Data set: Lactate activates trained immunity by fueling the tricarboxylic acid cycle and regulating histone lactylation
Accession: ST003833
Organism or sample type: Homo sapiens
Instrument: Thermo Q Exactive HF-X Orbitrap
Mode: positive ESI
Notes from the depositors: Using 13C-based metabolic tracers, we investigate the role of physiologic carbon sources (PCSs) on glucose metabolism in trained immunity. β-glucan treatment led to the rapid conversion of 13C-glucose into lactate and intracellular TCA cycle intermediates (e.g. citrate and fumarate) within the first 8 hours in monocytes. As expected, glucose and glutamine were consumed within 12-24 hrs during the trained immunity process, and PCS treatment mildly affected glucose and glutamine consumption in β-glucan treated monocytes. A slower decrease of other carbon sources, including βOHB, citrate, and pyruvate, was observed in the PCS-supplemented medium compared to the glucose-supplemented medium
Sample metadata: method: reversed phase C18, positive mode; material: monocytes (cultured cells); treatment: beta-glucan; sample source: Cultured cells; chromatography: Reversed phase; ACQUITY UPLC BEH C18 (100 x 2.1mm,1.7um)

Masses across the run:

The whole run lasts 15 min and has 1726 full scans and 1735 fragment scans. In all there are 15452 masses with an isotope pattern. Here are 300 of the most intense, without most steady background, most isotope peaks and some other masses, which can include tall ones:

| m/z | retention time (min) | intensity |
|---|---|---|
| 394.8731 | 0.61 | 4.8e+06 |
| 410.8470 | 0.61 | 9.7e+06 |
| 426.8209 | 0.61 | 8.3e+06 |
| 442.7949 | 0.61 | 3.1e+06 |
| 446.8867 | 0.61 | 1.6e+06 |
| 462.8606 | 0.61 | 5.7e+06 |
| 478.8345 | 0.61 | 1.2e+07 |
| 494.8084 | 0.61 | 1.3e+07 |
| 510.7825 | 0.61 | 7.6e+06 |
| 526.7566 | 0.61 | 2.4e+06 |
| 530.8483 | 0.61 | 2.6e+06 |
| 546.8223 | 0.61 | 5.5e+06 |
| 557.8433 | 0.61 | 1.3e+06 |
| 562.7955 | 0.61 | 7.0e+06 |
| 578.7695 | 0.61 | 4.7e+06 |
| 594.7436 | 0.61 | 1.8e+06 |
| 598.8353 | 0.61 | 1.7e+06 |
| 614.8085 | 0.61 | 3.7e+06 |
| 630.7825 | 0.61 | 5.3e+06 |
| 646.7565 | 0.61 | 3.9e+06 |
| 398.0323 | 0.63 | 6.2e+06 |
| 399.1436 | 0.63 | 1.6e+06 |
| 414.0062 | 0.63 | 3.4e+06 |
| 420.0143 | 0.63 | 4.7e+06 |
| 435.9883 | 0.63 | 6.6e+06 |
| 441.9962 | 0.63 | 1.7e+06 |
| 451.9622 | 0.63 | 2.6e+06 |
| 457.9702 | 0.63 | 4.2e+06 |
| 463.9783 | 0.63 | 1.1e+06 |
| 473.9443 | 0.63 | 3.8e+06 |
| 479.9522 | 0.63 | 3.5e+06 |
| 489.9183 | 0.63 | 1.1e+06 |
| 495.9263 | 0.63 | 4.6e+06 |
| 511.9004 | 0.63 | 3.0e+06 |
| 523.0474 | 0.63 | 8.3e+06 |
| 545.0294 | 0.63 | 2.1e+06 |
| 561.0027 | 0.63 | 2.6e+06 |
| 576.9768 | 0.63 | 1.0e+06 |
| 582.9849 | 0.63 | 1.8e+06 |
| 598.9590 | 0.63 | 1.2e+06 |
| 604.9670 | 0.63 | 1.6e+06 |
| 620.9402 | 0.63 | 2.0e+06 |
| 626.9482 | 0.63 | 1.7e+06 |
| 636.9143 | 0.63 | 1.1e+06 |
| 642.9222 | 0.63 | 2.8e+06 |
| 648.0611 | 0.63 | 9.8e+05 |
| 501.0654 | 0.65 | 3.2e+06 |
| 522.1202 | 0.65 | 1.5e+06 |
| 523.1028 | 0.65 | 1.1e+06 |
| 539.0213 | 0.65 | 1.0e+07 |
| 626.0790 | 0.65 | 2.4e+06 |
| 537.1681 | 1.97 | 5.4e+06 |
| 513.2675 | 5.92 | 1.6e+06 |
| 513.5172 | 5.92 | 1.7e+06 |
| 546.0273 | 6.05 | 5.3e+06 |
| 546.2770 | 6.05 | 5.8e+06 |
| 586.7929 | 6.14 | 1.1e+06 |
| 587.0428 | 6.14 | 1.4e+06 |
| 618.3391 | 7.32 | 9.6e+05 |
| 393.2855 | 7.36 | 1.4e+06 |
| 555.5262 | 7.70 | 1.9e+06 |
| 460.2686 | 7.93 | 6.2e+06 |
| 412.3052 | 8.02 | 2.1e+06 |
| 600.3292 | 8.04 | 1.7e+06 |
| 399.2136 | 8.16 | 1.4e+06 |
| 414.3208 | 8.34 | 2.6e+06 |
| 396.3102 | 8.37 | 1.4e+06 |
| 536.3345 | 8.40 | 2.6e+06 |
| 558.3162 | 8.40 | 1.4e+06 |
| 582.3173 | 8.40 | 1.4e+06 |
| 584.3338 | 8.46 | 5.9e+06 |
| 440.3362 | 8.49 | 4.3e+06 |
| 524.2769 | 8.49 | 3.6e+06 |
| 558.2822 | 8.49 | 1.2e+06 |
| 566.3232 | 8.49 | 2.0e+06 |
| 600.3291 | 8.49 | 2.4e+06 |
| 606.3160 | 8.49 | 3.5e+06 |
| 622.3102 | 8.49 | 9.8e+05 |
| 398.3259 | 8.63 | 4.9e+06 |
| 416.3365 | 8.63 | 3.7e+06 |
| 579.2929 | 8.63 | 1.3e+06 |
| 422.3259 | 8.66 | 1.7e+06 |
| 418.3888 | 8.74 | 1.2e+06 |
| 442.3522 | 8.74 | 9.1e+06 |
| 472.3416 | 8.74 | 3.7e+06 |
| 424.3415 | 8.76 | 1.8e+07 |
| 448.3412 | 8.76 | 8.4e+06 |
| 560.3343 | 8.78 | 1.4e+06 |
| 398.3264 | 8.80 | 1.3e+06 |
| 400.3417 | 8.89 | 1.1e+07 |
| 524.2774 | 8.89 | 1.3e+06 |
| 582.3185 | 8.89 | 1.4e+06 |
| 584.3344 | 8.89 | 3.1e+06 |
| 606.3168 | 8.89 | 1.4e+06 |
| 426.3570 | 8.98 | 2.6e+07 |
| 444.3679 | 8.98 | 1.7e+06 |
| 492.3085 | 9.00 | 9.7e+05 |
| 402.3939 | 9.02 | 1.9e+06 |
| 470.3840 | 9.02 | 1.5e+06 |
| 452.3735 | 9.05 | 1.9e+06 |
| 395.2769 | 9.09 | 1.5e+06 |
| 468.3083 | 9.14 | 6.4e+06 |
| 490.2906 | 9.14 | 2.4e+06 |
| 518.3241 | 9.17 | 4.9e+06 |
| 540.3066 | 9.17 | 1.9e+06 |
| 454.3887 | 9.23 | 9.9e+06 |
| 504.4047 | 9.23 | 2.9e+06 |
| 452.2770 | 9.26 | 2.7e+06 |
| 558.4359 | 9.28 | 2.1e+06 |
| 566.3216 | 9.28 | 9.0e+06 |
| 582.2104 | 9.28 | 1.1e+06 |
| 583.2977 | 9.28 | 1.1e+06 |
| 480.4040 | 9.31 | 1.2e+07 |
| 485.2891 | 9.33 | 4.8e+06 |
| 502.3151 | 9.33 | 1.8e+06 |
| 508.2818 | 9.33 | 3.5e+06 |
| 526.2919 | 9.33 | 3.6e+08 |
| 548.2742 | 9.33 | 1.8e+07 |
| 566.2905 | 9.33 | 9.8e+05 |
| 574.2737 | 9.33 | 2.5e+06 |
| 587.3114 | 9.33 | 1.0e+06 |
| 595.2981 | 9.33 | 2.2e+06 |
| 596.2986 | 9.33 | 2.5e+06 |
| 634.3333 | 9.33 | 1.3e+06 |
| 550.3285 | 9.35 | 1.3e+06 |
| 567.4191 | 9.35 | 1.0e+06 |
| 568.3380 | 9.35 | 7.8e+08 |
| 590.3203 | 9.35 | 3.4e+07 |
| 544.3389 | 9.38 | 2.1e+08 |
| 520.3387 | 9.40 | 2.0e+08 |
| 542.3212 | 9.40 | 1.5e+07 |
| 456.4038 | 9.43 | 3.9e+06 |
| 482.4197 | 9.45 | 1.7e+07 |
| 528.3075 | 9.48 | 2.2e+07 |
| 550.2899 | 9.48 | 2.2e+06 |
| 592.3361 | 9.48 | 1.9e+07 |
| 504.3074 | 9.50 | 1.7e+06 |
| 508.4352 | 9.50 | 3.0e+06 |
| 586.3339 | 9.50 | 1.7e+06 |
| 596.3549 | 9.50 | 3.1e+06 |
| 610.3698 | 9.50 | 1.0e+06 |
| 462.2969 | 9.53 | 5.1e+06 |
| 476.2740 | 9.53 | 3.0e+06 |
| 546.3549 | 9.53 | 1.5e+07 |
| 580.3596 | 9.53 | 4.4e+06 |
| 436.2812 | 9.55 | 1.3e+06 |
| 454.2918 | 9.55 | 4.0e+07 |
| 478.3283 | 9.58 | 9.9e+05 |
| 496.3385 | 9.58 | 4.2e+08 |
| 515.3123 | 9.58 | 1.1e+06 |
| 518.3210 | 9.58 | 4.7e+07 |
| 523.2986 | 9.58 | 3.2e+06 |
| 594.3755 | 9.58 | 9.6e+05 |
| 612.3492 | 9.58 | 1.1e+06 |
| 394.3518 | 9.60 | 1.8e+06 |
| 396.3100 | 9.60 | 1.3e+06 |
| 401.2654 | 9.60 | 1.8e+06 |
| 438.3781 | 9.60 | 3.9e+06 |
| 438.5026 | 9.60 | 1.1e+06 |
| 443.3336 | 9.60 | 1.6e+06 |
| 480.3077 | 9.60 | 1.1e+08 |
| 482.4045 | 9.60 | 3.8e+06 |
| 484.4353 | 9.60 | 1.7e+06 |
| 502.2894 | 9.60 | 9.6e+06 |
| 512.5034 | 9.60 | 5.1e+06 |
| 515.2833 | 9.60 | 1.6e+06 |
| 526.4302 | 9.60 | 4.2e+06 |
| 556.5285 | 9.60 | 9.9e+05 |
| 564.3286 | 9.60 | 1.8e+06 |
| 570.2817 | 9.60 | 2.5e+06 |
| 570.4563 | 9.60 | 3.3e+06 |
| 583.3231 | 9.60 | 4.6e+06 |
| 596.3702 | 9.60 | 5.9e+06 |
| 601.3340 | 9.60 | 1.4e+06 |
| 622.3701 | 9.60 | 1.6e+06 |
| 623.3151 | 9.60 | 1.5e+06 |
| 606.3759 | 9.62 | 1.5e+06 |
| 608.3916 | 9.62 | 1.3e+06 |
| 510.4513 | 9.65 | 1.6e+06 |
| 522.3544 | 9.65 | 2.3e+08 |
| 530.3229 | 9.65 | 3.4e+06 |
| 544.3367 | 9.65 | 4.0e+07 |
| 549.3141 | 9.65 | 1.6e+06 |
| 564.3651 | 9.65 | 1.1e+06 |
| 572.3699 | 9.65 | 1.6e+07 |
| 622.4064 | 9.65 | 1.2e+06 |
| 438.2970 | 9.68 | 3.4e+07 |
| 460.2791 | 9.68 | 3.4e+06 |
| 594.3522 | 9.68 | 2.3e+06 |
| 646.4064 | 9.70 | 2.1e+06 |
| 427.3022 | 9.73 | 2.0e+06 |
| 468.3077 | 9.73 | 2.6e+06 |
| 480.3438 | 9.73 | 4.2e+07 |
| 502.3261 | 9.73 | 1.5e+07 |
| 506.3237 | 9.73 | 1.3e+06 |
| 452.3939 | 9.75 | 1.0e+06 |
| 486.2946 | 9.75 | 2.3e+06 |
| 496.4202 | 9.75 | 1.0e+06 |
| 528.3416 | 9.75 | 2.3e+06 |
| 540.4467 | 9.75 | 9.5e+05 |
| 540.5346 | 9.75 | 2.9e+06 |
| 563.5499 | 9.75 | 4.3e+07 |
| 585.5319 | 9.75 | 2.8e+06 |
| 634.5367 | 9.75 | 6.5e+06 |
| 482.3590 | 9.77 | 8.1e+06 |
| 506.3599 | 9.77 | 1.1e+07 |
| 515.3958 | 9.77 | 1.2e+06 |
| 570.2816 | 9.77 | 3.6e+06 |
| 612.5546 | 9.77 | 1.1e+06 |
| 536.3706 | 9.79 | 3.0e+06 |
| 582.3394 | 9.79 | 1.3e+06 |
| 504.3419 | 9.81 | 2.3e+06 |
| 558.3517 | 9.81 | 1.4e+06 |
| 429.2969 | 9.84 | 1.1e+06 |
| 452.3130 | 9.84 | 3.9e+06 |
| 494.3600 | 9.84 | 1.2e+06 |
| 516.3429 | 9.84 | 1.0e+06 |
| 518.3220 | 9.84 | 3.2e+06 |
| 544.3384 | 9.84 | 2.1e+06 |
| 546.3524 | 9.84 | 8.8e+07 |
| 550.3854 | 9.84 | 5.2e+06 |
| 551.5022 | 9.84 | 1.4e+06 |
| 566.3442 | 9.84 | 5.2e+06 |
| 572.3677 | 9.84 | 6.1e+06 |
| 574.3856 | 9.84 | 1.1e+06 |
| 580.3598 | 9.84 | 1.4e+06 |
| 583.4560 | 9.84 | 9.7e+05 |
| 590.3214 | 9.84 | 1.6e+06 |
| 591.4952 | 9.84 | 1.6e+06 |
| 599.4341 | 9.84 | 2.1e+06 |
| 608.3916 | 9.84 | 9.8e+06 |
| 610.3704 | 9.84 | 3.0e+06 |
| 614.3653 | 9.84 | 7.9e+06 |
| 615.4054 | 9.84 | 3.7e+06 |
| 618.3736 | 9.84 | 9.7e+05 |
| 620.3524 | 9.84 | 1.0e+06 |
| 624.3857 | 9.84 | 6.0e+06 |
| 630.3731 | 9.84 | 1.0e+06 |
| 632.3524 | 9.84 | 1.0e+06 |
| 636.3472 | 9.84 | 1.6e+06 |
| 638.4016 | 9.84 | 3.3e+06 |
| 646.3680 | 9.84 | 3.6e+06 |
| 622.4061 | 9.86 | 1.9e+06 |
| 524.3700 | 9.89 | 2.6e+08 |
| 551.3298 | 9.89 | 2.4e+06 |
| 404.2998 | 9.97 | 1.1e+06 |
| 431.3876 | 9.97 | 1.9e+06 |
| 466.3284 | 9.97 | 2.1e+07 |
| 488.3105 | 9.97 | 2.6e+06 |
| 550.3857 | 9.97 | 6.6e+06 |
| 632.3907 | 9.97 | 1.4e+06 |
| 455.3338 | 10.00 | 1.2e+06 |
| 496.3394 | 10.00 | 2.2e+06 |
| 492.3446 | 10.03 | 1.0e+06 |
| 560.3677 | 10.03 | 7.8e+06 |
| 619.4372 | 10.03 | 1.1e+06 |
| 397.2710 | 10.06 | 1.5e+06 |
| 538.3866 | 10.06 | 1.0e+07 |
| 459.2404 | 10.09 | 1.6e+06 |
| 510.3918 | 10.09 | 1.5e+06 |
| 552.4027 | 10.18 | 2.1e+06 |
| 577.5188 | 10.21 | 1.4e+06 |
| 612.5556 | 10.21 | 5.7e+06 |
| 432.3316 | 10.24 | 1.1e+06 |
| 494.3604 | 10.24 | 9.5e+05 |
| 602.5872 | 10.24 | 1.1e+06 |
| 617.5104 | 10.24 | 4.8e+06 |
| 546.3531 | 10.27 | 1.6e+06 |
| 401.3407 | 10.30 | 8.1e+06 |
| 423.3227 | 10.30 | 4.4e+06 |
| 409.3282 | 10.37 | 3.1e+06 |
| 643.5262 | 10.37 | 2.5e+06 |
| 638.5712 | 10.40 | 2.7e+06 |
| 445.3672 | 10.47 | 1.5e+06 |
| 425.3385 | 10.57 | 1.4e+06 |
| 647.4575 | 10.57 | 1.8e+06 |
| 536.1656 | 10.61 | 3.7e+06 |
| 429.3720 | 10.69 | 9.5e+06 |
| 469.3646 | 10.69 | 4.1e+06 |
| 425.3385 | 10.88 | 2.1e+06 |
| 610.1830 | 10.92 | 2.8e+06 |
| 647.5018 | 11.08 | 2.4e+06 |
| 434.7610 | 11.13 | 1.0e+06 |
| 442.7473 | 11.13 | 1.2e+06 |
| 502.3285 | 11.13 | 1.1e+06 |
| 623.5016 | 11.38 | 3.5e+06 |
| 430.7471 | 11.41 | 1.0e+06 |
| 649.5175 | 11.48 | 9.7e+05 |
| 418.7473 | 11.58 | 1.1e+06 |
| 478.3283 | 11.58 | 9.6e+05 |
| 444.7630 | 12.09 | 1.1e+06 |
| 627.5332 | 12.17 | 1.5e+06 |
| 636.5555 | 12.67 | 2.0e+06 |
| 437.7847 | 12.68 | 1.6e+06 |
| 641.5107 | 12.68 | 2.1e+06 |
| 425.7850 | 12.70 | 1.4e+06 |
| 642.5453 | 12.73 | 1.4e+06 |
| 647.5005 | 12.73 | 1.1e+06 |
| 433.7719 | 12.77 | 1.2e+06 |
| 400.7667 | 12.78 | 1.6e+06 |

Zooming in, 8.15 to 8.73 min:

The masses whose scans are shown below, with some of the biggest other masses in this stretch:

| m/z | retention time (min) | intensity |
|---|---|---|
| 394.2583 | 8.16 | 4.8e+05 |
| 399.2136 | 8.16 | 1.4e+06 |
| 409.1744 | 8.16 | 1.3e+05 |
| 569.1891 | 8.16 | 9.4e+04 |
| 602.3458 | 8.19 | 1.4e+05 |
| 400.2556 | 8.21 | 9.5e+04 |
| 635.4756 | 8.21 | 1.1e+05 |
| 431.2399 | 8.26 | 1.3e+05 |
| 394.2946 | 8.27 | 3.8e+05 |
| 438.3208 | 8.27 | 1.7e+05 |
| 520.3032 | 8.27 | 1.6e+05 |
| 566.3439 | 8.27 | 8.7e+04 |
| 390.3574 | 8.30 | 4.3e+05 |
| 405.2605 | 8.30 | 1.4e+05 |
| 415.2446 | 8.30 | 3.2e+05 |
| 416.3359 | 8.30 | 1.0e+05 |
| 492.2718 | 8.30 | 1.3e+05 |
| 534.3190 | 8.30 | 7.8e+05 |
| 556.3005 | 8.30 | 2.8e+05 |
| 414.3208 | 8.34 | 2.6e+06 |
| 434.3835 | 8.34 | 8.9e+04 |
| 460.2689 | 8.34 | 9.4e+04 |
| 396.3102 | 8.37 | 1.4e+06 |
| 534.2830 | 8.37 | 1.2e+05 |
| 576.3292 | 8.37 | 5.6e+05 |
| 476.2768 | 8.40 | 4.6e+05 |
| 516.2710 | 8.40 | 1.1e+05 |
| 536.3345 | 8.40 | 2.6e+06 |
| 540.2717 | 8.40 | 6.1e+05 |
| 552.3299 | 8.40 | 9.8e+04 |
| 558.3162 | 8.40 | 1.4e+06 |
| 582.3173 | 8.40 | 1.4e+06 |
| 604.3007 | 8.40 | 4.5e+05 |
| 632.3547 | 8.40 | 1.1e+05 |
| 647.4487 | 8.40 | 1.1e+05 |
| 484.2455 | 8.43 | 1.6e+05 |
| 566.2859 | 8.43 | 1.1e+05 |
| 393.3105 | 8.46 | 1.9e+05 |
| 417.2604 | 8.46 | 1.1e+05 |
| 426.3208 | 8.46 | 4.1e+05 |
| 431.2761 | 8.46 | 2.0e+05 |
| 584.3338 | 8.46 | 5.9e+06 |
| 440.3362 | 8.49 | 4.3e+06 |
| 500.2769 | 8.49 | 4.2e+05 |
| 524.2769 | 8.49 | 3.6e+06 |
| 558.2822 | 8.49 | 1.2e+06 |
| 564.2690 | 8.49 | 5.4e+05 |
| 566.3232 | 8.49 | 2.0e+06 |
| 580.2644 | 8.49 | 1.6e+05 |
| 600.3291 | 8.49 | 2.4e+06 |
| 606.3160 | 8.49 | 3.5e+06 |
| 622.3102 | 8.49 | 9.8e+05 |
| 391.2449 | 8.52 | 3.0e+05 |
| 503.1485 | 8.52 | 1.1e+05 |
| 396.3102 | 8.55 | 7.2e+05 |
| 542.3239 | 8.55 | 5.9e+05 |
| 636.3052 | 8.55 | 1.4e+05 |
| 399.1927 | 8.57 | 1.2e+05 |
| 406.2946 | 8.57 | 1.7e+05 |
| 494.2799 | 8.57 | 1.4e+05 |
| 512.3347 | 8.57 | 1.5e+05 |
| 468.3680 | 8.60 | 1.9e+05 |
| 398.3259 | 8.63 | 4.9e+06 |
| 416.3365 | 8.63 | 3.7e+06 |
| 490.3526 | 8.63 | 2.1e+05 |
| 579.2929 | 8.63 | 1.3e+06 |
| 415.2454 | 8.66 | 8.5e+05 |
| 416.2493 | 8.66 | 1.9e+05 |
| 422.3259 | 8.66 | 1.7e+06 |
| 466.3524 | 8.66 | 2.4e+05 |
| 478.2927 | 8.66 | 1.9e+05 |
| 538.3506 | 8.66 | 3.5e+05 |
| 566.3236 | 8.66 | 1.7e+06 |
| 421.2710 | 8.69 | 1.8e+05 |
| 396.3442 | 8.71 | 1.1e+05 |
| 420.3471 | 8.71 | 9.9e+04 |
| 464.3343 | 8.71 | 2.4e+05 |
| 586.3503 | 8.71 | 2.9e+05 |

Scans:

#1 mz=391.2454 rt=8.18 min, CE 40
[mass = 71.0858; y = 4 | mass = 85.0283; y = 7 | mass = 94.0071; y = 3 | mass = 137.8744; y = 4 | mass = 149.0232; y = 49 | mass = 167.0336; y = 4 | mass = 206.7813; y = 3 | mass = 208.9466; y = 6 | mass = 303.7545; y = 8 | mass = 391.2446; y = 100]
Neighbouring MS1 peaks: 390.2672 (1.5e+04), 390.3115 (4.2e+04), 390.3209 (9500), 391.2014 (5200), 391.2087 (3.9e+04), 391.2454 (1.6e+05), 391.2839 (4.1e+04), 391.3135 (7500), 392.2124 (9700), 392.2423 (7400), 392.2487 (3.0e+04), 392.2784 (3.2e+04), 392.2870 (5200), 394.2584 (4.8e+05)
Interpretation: Fragments with one fitting formula: 85.0283 C4H5O2+, 71.0858 C5H11+.

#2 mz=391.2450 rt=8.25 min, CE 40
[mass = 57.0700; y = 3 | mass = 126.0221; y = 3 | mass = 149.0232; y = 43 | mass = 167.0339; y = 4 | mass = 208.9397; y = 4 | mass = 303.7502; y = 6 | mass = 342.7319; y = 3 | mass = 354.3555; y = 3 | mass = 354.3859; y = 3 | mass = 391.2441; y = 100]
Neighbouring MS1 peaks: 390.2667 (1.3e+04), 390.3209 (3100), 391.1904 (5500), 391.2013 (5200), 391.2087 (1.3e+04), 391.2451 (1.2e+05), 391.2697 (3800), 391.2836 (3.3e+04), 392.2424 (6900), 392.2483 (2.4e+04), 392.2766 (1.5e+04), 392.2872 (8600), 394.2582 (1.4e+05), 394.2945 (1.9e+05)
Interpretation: Tentative composition C21H36NaO5+. (p = 0.56).
Chance of each structure for C21H36O5 [M+Na]+: 0.08 CCCCCCCc1ccc(OCCOCCOCCOCCO)cc1 (in silico); 0.04 3-[2-hydroxy-3-(4-nonylphenoxy)propoxy]propane-1,2-diol, CCCCCCCCCc1ccc(OCC(O)COCC(O)CO)cc1; 0.03 OCCCCCCCCCc1ccc(OCCOCCOCCO)cc1 (in silico); 0.85 other
Annotated peaks: 57.0700: C4H9+; 149.0232: C8H5O3+; 167.0339: C8H7O4+; 391.2441: precursor

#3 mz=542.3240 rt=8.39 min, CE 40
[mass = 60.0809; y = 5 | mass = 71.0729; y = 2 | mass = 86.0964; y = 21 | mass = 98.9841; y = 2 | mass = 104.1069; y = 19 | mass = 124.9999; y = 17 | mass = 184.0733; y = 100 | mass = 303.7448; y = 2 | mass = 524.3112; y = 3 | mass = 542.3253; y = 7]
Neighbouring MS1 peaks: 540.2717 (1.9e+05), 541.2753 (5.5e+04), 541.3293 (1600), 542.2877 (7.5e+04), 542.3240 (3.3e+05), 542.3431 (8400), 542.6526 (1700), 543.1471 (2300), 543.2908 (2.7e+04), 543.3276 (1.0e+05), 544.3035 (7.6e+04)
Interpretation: Fragments are those of a lysophosphatidylcholine. Mass fits LPC 20:5, C28H48NO7P, as [M+H]+.
Annotated peaks: 60.0809: C3H10N+; 86.0964: C5H12N+; 104.1069: C5H14NO+; 124.9999: C2H6O4P+; 542.3253: precursor

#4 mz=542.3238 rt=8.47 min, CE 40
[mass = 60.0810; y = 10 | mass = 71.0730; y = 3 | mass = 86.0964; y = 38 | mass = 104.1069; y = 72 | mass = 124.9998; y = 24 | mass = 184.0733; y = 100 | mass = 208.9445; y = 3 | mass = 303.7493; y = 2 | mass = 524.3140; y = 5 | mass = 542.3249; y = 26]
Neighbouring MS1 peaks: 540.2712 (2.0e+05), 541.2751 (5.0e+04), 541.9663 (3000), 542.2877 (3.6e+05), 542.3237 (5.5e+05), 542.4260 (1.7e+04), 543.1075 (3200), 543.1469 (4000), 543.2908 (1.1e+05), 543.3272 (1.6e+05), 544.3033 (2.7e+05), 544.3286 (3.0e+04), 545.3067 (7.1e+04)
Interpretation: Lipid: LPC 20:5 (C28H48NO7P, [M+H]+).
Annotated peaks: 60.0810: C3H10N+; 86.0964: C5H12N+; 104.1069: C5H14NO+; 124.9998: C2H6O4P+; 524.3140: C28H47NO6P+ (loss of H2O); 542.3249: precursor

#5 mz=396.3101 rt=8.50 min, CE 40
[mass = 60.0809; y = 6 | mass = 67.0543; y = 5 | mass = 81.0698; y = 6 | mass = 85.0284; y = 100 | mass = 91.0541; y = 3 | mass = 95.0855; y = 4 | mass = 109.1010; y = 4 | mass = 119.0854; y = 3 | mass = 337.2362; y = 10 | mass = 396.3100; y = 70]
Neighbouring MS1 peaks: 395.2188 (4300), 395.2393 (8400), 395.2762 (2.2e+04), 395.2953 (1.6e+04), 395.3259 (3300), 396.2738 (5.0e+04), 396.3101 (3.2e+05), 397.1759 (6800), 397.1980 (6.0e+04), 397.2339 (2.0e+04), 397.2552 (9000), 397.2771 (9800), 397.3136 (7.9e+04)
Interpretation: Level 3: CAR 16:2 | C23H41NO4 | [M+H]+.
Annotated peaks: 60.0809: C3H10N+; 67.0543: C5H7+; 81.0698: C6H9+; 85.0284: C4H5O2+; 95.0855: C7H11+; 337.2362: C20H33O4+ (loss of C3H9N); 396.3100: precursor

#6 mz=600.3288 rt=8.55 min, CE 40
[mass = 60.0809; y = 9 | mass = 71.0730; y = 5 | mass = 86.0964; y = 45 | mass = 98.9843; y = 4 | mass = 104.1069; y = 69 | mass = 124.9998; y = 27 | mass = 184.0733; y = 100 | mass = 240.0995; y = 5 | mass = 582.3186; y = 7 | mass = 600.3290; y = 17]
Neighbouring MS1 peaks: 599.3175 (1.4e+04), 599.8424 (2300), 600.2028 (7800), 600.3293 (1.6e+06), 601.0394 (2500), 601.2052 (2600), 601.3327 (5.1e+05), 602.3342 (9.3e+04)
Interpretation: Likely formula C30H50NO9P ([M+H]+, ion C30H51NO9P+). (p = 0.73). Likely class: Glycerophospholipids.
Annotated peaks: 60.0809: C3H10N+; 86.0964: C5H12N+; 98.9843: H4O4P+; 104.1069: C5H14NO+; 124.9998: C2H6O4P+; 240.0995: C8H19NO5P+; 582.3186: C30H49NO8P+ (loss of H2O); 600.3290: precursor

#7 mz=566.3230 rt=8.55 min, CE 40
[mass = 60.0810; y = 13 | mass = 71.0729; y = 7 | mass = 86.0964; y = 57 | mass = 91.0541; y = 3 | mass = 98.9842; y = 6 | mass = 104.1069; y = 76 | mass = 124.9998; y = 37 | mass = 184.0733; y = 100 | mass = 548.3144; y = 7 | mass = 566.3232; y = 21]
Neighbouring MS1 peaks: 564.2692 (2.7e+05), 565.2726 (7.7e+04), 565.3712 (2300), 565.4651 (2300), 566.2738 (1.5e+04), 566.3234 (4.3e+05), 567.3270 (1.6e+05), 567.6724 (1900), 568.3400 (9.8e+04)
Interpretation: Tentative composition C30H49NO7P+. (p = 0.51).
Annotated peaks: 60.0810: C3H10N+; 86.0964: C5H12N+; 98.9842: H4O4P+; 104.1069: C5H14NO+; 124.9998: C2H6O4P+; 548.3144: C30H47NO6P+ (loss of H2O); 566.3232: precursor

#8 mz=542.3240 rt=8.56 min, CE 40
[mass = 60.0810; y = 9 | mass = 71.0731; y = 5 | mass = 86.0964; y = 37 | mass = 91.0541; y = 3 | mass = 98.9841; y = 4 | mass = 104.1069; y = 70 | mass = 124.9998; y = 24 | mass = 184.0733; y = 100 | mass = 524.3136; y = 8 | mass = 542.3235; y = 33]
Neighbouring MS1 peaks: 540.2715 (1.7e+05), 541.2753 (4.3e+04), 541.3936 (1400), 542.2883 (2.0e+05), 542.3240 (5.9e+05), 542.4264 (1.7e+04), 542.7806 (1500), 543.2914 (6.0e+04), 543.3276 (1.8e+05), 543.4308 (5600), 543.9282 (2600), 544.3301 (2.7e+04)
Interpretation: LPC 20:5, C28H48NO7P, [M+H]+; lysophosphatidylcholine by its class-specific fragments. Double-bond position and branching are not determined.
Annotated peaks: 60.0810: C3H10N+; 86.0964: C5H12N+; 98.9841: H4O4P+; 104.1069: C5H14NO+; 124.9998: C2H6O4P+; 524.3136: C28H47NO6P+ (loss of H2O); 542.3235: precursor

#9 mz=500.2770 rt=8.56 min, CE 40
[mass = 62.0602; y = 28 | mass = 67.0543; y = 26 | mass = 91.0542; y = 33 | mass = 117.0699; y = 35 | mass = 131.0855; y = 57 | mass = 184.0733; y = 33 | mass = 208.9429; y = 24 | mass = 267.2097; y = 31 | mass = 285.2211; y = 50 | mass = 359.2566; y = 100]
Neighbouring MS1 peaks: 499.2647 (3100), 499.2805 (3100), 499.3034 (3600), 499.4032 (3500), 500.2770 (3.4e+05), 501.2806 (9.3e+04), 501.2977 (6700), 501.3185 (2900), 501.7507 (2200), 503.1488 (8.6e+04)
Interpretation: Ion formula C25H43NO7P+; adduct and structure open. (p = 0.98). Likely class: Glycerophospholipids.
Annotated peaks: 62.0602: C2H8NO+; 67.0543: C5H7+; 91.0542: C7H7+; 117.0699: C9H9+; 131.0855: C10H11+; 267.2097: C20H27+; 285.2211: C20H29O+; 359.2566: C23H35O3+

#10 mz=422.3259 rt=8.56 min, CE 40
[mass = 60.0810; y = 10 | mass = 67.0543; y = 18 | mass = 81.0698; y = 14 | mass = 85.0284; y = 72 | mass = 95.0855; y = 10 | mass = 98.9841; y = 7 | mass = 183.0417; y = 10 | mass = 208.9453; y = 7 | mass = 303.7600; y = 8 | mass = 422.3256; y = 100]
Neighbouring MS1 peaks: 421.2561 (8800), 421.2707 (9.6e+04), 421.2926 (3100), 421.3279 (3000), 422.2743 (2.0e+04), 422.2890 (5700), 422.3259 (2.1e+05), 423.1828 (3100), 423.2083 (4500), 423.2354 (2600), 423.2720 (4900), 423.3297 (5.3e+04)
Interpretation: Ion formula C25H44NO4+; adduct and structure open. (p = 1.00). Likely class: Fatty Acyls.
Annotated peaks: 60.0810: C3H10N+; 67.0543: C5H7+; 81.0698: C6H9+; 85.0284: C4H5O2+; 95.0855: C7H11+; 422.3256: precursor

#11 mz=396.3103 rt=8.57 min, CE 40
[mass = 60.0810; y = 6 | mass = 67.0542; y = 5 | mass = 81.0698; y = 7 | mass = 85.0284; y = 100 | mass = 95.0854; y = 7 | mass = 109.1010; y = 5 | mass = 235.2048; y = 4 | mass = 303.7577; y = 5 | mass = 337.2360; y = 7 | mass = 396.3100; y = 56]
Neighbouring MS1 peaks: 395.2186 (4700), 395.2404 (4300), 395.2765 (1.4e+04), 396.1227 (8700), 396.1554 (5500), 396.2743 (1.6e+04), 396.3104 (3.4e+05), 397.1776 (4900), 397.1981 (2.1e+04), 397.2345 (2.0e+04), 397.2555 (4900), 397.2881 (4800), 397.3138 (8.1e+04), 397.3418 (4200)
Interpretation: CAR 16:2, C23H41NO4, [M+H]+; acylcarnitine by its class-specific fragments.
Annotated peaks: 60.0810: C3H10N+; 67.0542: C5H7+; 81.0698: C6H9+; 85.0284: C4H5O2+; 95.0854: C7H11+; 109.1010: C8H13+; 337.2360: C20H33O4+ (loss of C3H9N); 396.3100: precursor

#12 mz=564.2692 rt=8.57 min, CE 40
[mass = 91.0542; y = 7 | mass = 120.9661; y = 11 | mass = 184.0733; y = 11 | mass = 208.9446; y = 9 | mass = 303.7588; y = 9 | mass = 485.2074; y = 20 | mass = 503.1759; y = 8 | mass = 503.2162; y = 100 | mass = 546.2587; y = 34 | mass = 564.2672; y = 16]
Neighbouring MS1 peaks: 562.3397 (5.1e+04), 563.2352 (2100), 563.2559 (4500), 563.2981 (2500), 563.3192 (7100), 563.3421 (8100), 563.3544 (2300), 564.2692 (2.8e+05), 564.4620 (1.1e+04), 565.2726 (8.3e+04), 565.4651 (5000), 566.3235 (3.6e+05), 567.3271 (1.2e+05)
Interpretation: Tentative composition C27H44NNaO8P+. (p = 0.57).
Annotated peaks: 91.0542: C7H7+; 503.2162: C25H37NaO7P+ (loss of C2H7NO); 546.2587: C27H42NNaO7P+ (loss of H2O); 564.2672: precursor

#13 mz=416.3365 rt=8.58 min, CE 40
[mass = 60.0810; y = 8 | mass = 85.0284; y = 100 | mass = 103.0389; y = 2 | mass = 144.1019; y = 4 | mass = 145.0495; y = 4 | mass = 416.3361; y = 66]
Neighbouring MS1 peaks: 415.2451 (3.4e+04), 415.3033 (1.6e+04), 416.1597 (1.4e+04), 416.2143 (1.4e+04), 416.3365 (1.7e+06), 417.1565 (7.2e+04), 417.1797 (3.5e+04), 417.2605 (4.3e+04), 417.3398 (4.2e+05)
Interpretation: Lipid: CAR 16:0;O (C23H45NO5, [M+H]+).
Annotated peaks: 60.0810: C3H10N+; 85.0284: C4H5O2+; 144.1019: C7H14NO2+; 416.3361: precursor

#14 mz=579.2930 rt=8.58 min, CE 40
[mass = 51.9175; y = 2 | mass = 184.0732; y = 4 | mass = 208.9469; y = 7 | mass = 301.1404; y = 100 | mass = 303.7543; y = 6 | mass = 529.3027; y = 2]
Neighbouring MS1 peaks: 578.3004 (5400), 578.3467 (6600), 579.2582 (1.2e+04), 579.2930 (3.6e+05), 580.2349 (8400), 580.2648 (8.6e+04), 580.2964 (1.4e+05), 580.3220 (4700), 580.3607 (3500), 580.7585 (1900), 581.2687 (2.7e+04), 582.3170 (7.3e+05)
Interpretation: Tentative composition C32H44NaO8+. (p = 0.73).
Annotated peaks: 301.1404: C16H22NaO4+

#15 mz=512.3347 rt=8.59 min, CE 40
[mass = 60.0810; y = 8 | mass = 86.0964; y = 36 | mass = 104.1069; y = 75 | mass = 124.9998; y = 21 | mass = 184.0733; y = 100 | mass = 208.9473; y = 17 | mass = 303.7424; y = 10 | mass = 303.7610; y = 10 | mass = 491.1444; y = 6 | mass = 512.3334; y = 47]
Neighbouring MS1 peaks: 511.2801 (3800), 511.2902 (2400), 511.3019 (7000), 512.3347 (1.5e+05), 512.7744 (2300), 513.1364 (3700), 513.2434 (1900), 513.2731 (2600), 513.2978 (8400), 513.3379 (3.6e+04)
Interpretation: Tentatively the lipid LPC 16:0;O (C24H50NO8P, [M+H]+). (p = 0.95).
Annotated peaks: 60.0810: C3H10N+; 86.0964: C5H12N+; 104.1069: C5H14NO+; 124.9998: C2H6O4P+; 512.3334: precursor

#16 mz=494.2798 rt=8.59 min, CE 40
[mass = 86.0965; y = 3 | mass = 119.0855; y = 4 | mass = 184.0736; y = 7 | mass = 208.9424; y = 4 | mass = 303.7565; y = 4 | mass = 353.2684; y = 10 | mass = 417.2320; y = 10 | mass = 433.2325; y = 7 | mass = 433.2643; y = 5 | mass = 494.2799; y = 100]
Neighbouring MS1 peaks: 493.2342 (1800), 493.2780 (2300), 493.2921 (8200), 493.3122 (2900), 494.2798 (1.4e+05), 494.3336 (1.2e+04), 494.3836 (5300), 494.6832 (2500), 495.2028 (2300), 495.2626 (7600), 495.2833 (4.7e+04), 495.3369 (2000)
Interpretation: Fragments with one fitting formula: 119.0855 C9H11+, 86.0965 C5H12N+.

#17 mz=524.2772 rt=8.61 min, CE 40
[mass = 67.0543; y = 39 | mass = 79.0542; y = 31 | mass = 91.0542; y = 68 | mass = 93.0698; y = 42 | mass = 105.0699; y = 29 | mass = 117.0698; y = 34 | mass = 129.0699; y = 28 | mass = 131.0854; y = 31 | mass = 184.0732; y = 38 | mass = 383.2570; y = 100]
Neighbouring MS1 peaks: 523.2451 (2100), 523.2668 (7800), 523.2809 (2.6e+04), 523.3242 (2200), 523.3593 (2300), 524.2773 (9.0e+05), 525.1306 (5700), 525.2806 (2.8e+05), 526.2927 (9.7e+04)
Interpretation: Precursor loses C2H8NO4P to 383.2570. Ranked ion formulas (unconfirmed): C27H43NO7P+ 0.79; C32H39NNaO4+ 0.08. If right, neutral C27H42NO7P, [M+H]+. Assuming C27H43NO7P+: assigned ions: 131.0854 C10H11+, 129.0699 C10H9+, 117.0698 C9H9+, 105.0699 C8H9+, 93.0698 C7H9+, 91.0542 C7H7+, 79.0542 C6H7+, 67.0543 C5H7+.

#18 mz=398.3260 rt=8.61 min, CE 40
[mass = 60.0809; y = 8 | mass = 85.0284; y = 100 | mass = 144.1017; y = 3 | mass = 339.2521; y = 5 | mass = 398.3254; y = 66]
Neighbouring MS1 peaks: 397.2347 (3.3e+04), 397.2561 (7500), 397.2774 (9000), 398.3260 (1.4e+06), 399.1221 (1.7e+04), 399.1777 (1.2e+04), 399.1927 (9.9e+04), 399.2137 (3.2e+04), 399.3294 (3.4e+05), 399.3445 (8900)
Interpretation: acylcarnitine; CAR 16:1; C23H43NO4; [M+H]+.
Annotated peaks: 60.0809: C3H10N+; 85.0284: C4H5O2+; 339.2521: C20H35O4+ (loss of C3H9N); 398.3254: precursor

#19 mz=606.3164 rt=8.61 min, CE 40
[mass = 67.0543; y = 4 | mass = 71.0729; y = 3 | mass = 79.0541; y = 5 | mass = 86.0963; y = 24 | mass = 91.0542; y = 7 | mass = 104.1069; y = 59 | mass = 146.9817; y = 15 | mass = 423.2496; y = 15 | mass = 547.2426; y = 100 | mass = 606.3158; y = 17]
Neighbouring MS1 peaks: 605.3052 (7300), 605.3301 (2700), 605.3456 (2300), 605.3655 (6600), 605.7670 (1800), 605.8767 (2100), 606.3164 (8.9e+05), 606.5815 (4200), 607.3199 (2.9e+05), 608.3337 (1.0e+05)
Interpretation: Tentatively the lipid LPC 22:6;O (C30H50NO8P, [M+Na]+). (p = 0.56).
Annotated peaks: 79.0541: C6H7+; 86.0963: C5H12N+; 91.0542: C7H7+; 104.1069: C5H14NO+; 146.9817: C2H5NaO4P+; 547.2426: C27H41NaO8P+ (loss of C3H9N); 606.3158: precursor

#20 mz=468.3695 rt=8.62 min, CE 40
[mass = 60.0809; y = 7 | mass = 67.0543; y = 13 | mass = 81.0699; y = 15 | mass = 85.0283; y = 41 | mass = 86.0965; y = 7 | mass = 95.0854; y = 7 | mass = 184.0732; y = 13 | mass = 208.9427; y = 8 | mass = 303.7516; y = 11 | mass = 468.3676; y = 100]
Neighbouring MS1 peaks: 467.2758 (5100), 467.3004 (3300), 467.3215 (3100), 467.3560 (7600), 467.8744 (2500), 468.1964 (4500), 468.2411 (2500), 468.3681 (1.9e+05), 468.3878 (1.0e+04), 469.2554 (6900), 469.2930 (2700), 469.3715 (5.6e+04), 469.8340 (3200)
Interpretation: acylcarnitine; CAR 20:2;O; C27H49NO5; [M+H]+.
Annotated peaks: 60.0809: C3H10N+; 67.0543: C5H7+; 81.0699: C6H9+; 85.0283: C4H5O2+; 86.0965: C5H12N+; 95.0854: C7H11+; 468.3676: precursor

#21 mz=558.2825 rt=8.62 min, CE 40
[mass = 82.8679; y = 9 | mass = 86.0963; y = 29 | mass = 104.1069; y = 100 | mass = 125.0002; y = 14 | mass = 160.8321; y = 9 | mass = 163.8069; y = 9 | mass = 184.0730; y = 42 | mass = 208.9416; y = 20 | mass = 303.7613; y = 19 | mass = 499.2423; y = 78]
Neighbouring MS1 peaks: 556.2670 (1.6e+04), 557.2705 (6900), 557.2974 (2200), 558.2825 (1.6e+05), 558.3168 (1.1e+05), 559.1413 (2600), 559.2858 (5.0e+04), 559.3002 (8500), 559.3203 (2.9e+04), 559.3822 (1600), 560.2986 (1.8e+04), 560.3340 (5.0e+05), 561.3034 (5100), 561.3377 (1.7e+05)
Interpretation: Fragments with one fitting formula: 104.1069 C5H14NO+, 86.0963 C5H12N+. Often a marker: 104.1069 (choline); isomers are possible.

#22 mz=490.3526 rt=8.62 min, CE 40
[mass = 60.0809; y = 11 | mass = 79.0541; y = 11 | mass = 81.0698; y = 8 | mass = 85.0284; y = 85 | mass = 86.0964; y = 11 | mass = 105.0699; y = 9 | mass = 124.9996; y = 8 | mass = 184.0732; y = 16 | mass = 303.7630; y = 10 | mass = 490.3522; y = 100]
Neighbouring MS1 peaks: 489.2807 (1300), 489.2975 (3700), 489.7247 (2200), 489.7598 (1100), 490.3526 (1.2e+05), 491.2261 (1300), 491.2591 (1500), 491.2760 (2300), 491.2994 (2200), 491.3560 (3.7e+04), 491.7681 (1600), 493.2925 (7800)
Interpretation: Ranked ion formulas (unconfirmed): C29H48NO5+ 0.76. Assuming C29H48NO5+: fragments: 105.0699 C8H9+, 86.0964 C5H12N+, 85.0284 C4H5O2+, 81.0698 C6H9+, 79.0541 C6H7+, 60.0809 C3H10N+.

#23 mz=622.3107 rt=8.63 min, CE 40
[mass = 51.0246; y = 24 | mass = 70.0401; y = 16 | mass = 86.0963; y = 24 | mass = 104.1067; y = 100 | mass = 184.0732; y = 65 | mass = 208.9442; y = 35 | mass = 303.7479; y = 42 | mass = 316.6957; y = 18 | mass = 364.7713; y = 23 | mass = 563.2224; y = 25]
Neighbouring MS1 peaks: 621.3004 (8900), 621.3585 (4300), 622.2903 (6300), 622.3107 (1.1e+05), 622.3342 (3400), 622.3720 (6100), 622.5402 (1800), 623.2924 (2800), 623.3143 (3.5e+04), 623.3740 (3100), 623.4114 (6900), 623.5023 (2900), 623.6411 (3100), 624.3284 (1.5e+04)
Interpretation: Appears at about the same time as scan 6, and together they fit one molecule, C30H50NO9P, as [M+H]+ there and [M+Na]+ here. Tentatively the lipid PC 22:5;O (C30H50NO9P, [M+Na]+). Another ion of the same compound would help confirm this. (p = 0.69).
Annotated peaks: 86.0963: C5H12N+; 104.1067: C5H14NO+

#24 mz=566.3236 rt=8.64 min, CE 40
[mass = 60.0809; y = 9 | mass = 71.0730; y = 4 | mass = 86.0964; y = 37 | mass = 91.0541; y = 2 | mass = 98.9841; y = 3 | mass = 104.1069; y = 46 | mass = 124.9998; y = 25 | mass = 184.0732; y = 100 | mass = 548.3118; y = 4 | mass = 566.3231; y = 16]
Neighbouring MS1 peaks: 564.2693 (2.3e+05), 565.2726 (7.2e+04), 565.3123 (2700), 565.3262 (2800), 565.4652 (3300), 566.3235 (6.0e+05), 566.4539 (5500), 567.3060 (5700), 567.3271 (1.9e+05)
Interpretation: Tentative composition C30H49NO7P+. (p = 0.51).
Annotated peaks: 60.0809: C3H10N+; 86.0964: C5H12N+; 104.1069: C5H14NO+; 124.9998: C2H6O4P+; 566.3231: precursor

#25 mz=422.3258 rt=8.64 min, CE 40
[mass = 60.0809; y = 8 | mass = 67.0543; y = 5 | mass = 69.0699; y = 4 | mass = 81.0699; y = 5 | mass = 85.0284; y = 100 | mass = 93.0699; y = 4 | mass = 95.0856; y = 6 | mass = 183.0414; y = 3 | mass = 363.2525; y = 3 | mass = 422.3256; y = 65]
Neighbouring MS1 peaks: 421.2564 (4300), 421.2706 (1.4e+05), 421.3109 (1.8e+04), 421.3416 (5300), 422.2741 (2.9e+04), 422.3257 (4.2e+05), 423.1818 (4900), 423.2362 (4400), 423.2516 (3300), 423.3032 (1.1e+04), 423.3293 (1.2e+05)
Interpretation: acylcarnitine; CAR 18:3; C25H43NO4; [M+H]+.
Annotated peaks: 60.0809: C3H10N+; 67.0543: C5H7+; 69.0699: C5H9+; 81.0699: C6H9+; 85.0284: C4H5O2+; 93.0699: C7H9+; 95.0856: C7H11+; 422.3256: precursor

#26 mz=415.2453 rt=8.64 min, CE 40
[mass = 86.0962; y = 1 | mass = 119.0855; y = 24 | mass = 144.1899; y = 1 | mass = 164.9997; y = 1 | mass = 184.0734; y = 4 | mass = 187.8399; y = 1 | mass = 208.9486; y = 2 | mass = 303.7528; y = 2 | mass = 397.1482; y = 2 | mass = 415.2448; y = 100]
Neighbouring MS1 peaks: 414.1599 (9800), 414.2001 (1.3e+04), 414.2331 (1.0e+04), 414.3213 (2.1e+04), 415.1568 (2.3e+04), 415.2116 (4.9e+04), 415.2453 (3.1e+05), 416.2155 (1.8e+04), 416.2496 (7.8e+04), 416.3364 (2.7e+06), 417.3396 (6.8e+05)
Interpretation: Fragments with one fitting formula: 119.0855 C9H11+, 86.0962 C5H12N+.

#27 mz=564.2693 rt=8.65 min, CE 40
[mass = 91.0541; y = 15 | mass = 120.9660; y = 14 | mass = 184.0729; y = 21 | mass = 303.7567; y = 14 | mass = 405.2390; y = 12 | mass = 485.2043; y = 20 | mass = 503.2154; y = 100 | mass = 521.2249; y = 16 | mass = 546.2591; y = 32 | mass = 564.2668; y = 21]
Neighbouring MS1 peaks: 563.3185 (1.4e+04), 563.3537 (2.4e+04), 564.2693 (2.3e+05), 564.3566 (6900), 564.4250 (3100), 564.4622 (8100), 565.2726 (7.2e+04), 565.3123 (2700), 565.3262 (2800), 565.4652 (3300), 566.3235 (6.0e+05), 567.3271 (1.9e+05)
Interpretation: Tentative composition C27H44NNaO8P+. (p = 0.57).
Annotated peaks: 91.0541: C7H7+; 503.2154: C25H37NaO7P+ (loss of C2H7NO); 546.2591: C27H42NNaO7P+ (loss of H2O); 564.2668: precursor

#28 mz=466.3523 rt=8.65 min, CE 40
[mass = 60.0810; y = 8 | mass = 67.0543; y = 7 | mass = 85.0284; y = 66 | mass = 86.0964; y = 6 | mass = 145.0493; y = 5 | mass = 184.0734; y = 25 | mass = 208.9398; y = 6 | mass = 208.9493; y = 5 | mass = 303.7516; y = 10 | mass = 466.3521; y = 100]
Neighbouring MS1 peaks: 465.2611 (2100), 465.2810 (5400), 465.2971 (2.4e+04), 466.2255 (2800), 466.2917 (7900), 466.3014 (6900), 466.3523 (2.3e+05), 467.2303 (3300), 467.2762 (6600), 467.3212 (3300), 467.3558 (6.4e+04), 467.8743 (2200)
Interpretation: [M+H]+ of CAR 20:3;O, C27H47NO5 (rule-based lipid annotation).
Annotated peaks: 60.0810: C3H10N+; 67.0543: C5H7+; 85.0284: C4H5O2+; 86.0964: C5H12N+; 145.0493: C6H9O4+; 466.3521: precursor

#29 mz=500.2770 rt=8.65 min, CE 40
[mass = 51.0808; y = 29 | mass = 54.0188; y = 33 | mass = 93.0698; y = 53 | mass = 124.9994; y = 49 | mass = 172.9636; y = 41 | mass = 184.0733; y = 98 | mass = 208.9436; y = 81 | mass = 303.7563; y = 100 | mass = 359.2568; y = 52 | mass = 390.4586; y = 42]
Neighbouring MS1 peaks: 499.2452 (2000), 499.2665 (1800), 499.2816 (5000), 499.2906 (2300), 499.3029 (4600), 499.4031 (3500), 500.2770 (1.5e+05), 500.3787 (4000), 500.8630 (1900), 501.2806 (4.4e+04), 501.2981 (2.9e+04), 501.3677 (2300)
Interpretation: Tentative composition C25H43NO7P+. (p = 0.56).
Annotated peaks: 93.0698: C7H9+; 124.9994: C2H6O4P+; 359.2568: C23H35O3+

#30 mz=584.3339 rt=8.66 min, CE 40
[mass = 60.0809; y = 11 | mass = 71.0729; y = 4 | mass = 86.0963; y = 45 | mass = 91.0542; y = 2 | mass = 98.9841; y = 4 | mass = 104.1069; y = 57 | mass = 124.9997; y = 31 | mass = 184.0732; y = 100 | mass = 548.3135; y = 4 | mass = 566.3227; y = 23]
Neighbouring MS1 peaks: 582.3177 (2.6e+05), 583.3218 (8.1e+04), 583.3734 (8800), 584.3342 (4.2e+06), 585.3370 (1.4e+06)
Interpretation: Elutes with scan 19, and together they fit one molecule, C30H50NO8P, as [M+Na]+ there and [M+H]+ here. Tentatively the lipid LPC 22:6;O (C30H50NO8P, [M+H]+). (p = 0.59).
Annotated peaks: 60.0809: C3H10N+; 86.0963: C5H12N+; 98.9841: H4O4P+; 104.1069: C5H14NO+; 124.9997: C2H6O4P+; 548.3135: C30H47NO6P+ (loss of 2 H2O); 566.3227: C30H49NO7P+ (loss of H2O)

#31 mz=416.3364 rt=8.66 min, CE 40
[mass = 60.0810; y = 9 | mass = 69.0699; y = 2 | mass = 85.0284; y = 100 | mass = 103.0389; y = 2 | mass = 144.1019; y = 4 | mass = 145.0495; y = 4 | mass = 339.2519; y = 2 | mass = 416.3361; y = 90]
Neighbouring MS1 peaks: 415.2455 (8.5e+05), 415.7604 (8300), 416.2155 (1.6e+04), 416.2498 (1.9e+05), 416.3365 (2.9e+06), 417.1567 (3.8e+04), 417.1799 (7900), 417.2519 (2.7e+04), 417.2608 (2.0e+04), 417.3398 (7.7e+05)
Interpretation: [M+H]+ of CAR 16:0;O, C23H45NO5 (rule-based lipid annotation).
Annotated peaks: 60.0810: C3H10N+; 85.0284: C4H5O2+; 144.1019: C7H14NO2+; 145.0495: C6H9O4+; 416.3361: precursor

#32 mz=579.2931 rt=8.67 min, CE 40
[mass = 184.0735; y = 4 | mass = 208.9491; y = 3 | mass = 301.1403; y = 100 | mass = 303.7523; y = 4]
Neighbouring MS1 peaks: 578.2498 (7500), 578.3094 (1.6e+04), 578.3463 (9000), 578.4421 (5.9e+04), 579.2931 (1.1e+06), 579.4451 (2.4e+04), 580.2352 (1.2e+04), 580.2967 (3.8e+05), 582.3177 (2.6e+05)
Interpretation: Tentative composition C32H44NaO8+. (p = 0.73).
Annotated peaks: 301.1403: C16H22NaO4+

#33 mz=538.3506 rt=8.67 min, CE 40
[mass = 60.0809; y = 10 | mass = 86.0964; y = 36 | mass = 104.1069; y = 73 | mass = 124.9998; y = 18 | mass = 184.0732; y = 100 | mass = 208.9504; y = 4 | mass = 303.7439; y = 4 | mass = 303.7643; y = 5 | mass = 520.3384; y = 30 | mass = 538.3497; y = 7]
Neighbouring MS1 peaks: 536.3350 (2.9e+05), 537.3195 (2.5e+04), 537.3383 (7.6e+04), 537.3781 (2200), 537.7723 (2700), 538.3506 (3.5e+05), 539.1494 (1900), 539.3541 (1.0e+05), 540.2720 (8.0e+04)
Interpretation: Probably LPC 18:1;O, C26H52NO8P, as [M+H]+. (p = 0.90).
Annotated peaks: 60.0809: C3H10N+; 86.0964: C5H12N+; 104.1069: C5H14NO+; 124.9998: C2H6O4P+; 520.3384: C26H51NO7P+ (loss of H2O); 538.3497: precursor

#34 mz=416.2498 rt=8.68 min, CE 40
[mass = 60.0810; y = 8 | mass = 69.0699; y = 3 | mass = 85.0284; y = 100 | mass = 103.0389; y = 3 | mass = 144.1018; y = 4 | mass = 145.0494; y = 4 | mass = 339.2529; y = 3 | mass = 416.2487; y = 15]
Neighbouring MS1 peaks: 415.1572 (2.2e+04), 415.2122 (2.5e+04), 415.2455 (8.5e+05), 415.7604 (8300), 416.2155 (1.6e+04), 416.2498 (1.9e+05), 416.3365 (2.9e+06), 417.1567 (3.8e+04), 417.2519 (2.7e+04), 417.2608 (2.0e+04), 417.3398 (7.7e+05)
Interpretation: Fragments with one fitting formula: 85.0284 C4H5O2+, 60.0810 C3H10N+. Often a marker: 85.0284 (the acylcarnitine marker); isomers are possible. The spectrum may be mixed.

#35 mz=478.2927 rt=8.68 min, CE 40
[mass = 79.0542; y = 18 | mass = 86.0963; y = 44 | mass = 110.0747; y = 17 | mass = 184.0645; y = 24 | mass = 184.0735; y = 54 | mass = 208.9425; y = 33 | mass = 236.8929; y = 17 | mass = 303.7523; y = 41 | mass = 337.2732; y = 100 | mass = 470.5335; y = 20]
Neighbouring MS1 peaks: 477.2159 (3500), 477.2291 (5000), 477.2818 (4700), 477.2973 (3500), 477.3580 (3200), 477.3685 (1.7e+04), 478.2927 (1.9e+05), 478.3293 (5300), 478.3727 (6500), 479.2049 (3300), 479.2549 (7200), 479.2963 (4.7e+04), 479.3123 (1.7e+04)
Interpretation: Tentative composition C23H45NO7P+. (p = 0.73).
Annotated peaks: 79.0542: C6H7+; 86.0963: C5H12N+; 337.2732: C21H37O3+

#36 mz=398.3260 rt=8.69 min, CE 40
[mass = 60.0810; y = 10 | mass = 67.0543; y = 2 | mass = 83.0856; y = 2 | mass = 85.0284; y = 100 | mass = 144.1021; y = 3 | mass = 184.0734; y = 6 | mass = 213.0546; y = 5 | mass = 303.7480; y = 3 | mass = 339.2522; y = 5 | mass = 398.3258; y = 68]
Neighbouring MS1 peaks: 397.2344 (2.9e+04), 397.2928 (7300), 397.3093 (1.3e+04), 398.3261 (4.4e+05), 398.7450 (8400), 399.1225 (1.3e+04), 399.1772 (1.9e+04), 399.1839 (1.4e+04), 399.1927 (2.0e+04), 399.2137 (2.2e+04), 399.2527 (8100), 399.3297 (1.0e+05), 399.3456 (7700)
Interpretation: acylcarnitine; CAR 16:1; C23H43NO4; [M+H]+.
Annotated peaks: 60.0810: C3H10N+; 85.0284: C4H5O2+; 339.2522: C20H35O4+ (loss of C3H9N); 398.3258: precursor

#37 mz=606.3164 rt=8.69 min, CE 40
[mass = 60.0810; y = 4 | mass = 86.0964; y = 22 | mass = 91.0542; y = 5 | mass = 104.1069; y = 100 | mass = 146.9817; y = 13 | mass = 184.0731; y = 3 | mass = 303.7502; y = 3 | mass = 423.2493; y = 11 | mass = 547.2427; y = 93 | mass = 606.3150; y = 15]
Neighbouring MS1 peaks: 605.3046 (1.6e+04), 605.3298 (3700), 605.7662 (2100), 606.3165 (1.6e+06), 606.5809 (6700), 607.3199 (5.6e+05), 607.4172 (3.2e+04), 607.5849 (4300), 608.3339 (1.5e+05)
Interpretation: Tentatively the lipid LPC 22:6;O (C30H50NO8P, [M+Na]+). (p = 0.57).
Annotated peaks: 86.0964: C5H12N+; 91.0542: C7H7+; 104.1069: C5H14NO+; 146.9817: C2H5NaO4P+; 547.2427: C27H41NaO8P+ (loss of C3H9N); 606.3150: precursor

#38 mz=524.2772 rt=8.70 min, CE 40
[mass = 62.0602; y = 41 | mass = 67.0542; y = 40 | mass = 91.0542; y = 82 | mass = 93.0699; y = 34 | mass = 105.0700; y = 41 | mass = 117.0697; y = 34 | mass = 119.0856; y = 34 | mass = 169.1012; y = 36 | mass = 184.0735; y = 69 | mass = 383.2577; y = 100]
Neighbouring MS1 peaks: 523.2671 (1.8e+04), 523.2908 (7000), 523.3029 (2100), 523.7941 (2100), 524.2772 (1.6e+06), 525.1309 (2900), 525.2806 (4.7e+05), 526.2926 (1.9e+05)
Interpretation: Precursor loses C2H8NO4P to 383.2577. Ranked ion formulas (unconfirmed): C27H43NO7P+ 0.63; C34H38NO4+ 0.08. If right, neutral C27H42NO7P, [M+H]+. Assuming C27H43NO7P+: assigned ions: 383.2577 C25H35O3+, 169.1012 C13H13+, 119.0856 C9H11+, 117.0697 C9H9+, 105.0700 C8H9+, 93.0699 C7H9+, 91.0542 C7H7+, 67.0542 C5H7+, 62.0602 C2H8NO+.

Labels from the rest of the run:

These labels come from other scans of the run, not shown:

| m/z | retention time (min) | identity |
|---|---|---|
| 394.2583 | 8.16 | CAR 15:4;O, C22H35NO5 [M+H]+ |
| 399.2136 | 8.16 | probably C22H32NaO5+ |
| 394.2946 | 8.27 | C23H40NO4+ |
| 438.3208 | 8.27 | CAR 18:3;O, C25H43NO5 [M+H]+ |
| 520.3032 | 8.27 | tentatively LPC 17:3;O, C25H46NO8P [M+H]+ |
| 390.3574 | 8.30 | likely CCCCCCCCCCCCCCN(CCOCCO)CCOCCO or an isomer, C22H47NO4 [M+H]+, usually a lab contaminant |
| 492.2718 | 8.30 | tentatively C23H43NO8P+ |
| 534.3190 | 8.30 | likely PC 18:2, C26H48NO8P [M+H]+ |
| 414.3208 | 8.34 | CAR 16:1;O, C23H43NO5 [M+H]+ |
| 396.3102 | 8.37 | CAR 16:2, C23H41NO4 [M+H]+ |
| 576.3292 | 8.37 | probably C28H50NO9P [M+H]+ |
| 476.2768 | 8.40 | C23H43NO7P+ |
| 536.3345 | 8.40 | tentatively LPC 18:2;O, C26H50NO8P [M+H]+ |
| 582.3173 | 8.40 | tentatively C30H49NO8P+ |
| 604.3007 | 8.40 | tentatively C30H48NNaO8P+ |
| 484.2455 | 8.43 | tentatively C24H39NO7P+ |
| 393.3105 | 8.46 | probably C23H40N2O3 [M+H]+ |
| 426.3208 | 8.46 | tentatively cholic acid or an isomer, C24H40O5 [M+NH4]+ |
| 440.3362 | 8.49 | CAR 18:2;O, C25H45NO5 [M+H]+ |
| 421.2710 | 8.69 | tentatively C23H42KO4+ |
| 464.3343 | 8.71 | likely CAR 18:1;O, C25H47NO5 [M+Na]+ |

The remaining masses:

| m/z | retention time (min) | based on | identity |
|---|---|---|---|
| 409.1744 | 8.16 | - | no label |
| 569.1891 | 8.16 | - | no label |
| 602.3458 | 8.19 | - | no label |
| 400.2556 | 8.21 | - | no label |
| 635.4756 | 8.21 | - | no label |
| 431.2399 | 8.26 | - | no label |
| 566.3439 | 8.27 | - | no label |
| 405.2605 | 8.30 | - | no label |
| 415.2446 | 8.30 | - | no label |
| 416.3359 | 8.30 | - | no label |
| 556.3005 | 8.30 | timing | probably [M+Na]+ of the molecule that gives 534.3190 (likely PC 18:2) |
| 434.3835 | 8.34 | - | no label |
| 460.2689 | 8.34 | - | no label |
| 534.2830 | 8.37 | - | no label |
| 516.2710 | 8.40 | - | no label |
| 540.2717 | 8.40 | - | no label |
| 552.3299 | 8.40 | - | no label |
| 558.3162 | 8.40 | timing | probably [M+Na]+ of the molecule that gives 536.3345 (tentatively LPC 18:2;O) |
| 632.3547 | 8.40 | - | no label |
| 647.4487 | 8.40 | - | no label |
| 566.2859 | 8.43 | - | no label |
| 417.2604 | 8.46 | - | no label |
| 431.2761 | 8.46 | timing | probably [M+Na]+ of the molecule that gives 426.3208 (tentatively cholic acid or an isomer) |
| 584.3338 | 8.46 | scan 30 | tentatively LPC 22:6;O, C30H50NO8P [M+H]+ |
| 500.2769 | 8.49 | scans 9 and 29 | C25H43NO7P+ |
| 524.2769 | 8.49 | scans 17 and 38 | no label |
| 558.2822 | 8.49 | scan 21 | no label |
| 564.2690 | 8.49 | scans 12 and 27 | tentatively C27H44NNaO8P+ |
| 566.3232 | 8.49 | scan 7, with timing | probably [M+H-H2O]+ of the molecule that gives 584.3338 (tentatively LPC 22:6;O) |
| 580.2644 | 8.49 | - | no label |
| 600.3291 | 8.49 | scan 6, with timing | probably [M+H]+ of the molecule that gives 622.3102 (tentatively PC 22:5;O) |
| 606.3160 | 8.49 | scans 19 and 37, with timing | probably [M+Na]+ of the molecule that gives 584.3338 (tentatively LPC 22:6;O) |
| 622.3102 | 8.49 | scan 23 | tentatively PC 22:5;O, C30H50NO9P [M+Na]+ |
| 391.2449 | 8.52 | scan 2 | tentatively C21H36NaO5+ |
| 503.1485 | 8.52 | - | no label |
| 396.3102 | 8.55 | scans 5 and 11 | CAR 16:2, C23H41NO4 [M+H]+ |
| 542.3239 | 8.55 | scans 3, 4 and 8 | LPC 20:5, C28H48NO7P [M+H]+ |
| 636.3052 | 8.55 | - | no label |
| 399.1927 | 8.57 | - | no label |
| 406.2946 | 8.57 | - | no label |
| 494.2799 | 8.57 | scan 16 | no label |
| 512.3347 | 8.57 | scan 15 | tentatively LPC 16:0;O, C24H50NO8P [M+H]+ |
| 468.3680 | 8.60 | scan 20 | CAR 20:2;O, C27H49NO5 [M+H]+ |
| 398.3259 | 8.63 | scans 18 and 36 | CAR 16:1, C23H43NO4 [M+H]+ |
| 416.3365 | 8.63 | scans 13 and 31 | CAR 16:0;O, C23H45NO5 [M+H]+ |
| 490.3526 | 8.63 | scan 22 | no label |
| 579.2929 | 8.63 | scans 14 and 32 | tentatively C32H44NaO8+ |
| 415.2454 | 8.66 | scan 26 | no label |
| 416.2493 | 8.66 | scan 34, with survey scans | probably an isotope peak of 415.2454 |
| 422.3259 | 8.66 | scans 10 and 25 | CAR 18:3, C25H43NO4 [M+H]+ |
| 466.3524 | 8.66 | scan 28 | CAR 20:3;O, C27H47NO5 [M+H]+ |
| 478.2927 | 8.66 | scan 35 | tentatively C23H45NO7P+ |
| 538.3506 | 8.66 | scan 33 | likely LPC 18:1;O, C26H52NO8P [M+H]+ |
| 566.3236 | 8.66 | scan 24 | tentatively C30H49NO7P+ |
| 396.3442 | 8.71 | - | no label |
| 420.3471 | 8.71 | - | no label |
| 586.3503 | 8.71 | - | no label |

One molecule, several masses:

- At 8.30 min, 2 masses probably come from one molecule, likely PC 18:2 (C26H48NO8P): 534.3190 [M+H]+ and 556.3005 [M+Na]+.
- At 8.40 min, 2 masses probably come from one molecule, tentatively LPC 18:2;O (C26H50NO8P): 536.3345 [M+H]+ and 558.3162 [M+Na]+.
- At 8.46 min, 3 masses probably come from one molecule, tentatively LPC 22:6;O (C30H50NO8P): 584.3338 [M+H]+, 606.3160 [M+Na]+ and 566.3232 [M+H-H2O]+.
- At 8.46 min, 2 masses probably come from one molecule, tentatively cholic acid or an isomer (C24H40O5): 426.3208 [M+NH4]+ and 431.2761 [M+Na]+.
- At 8.49 min, 2 masses probably come from one molecule, tentatively PC 22:5;O (C30H50NO9P): 622.3102 [M+Na]+ and 600.3291 [M+H]+.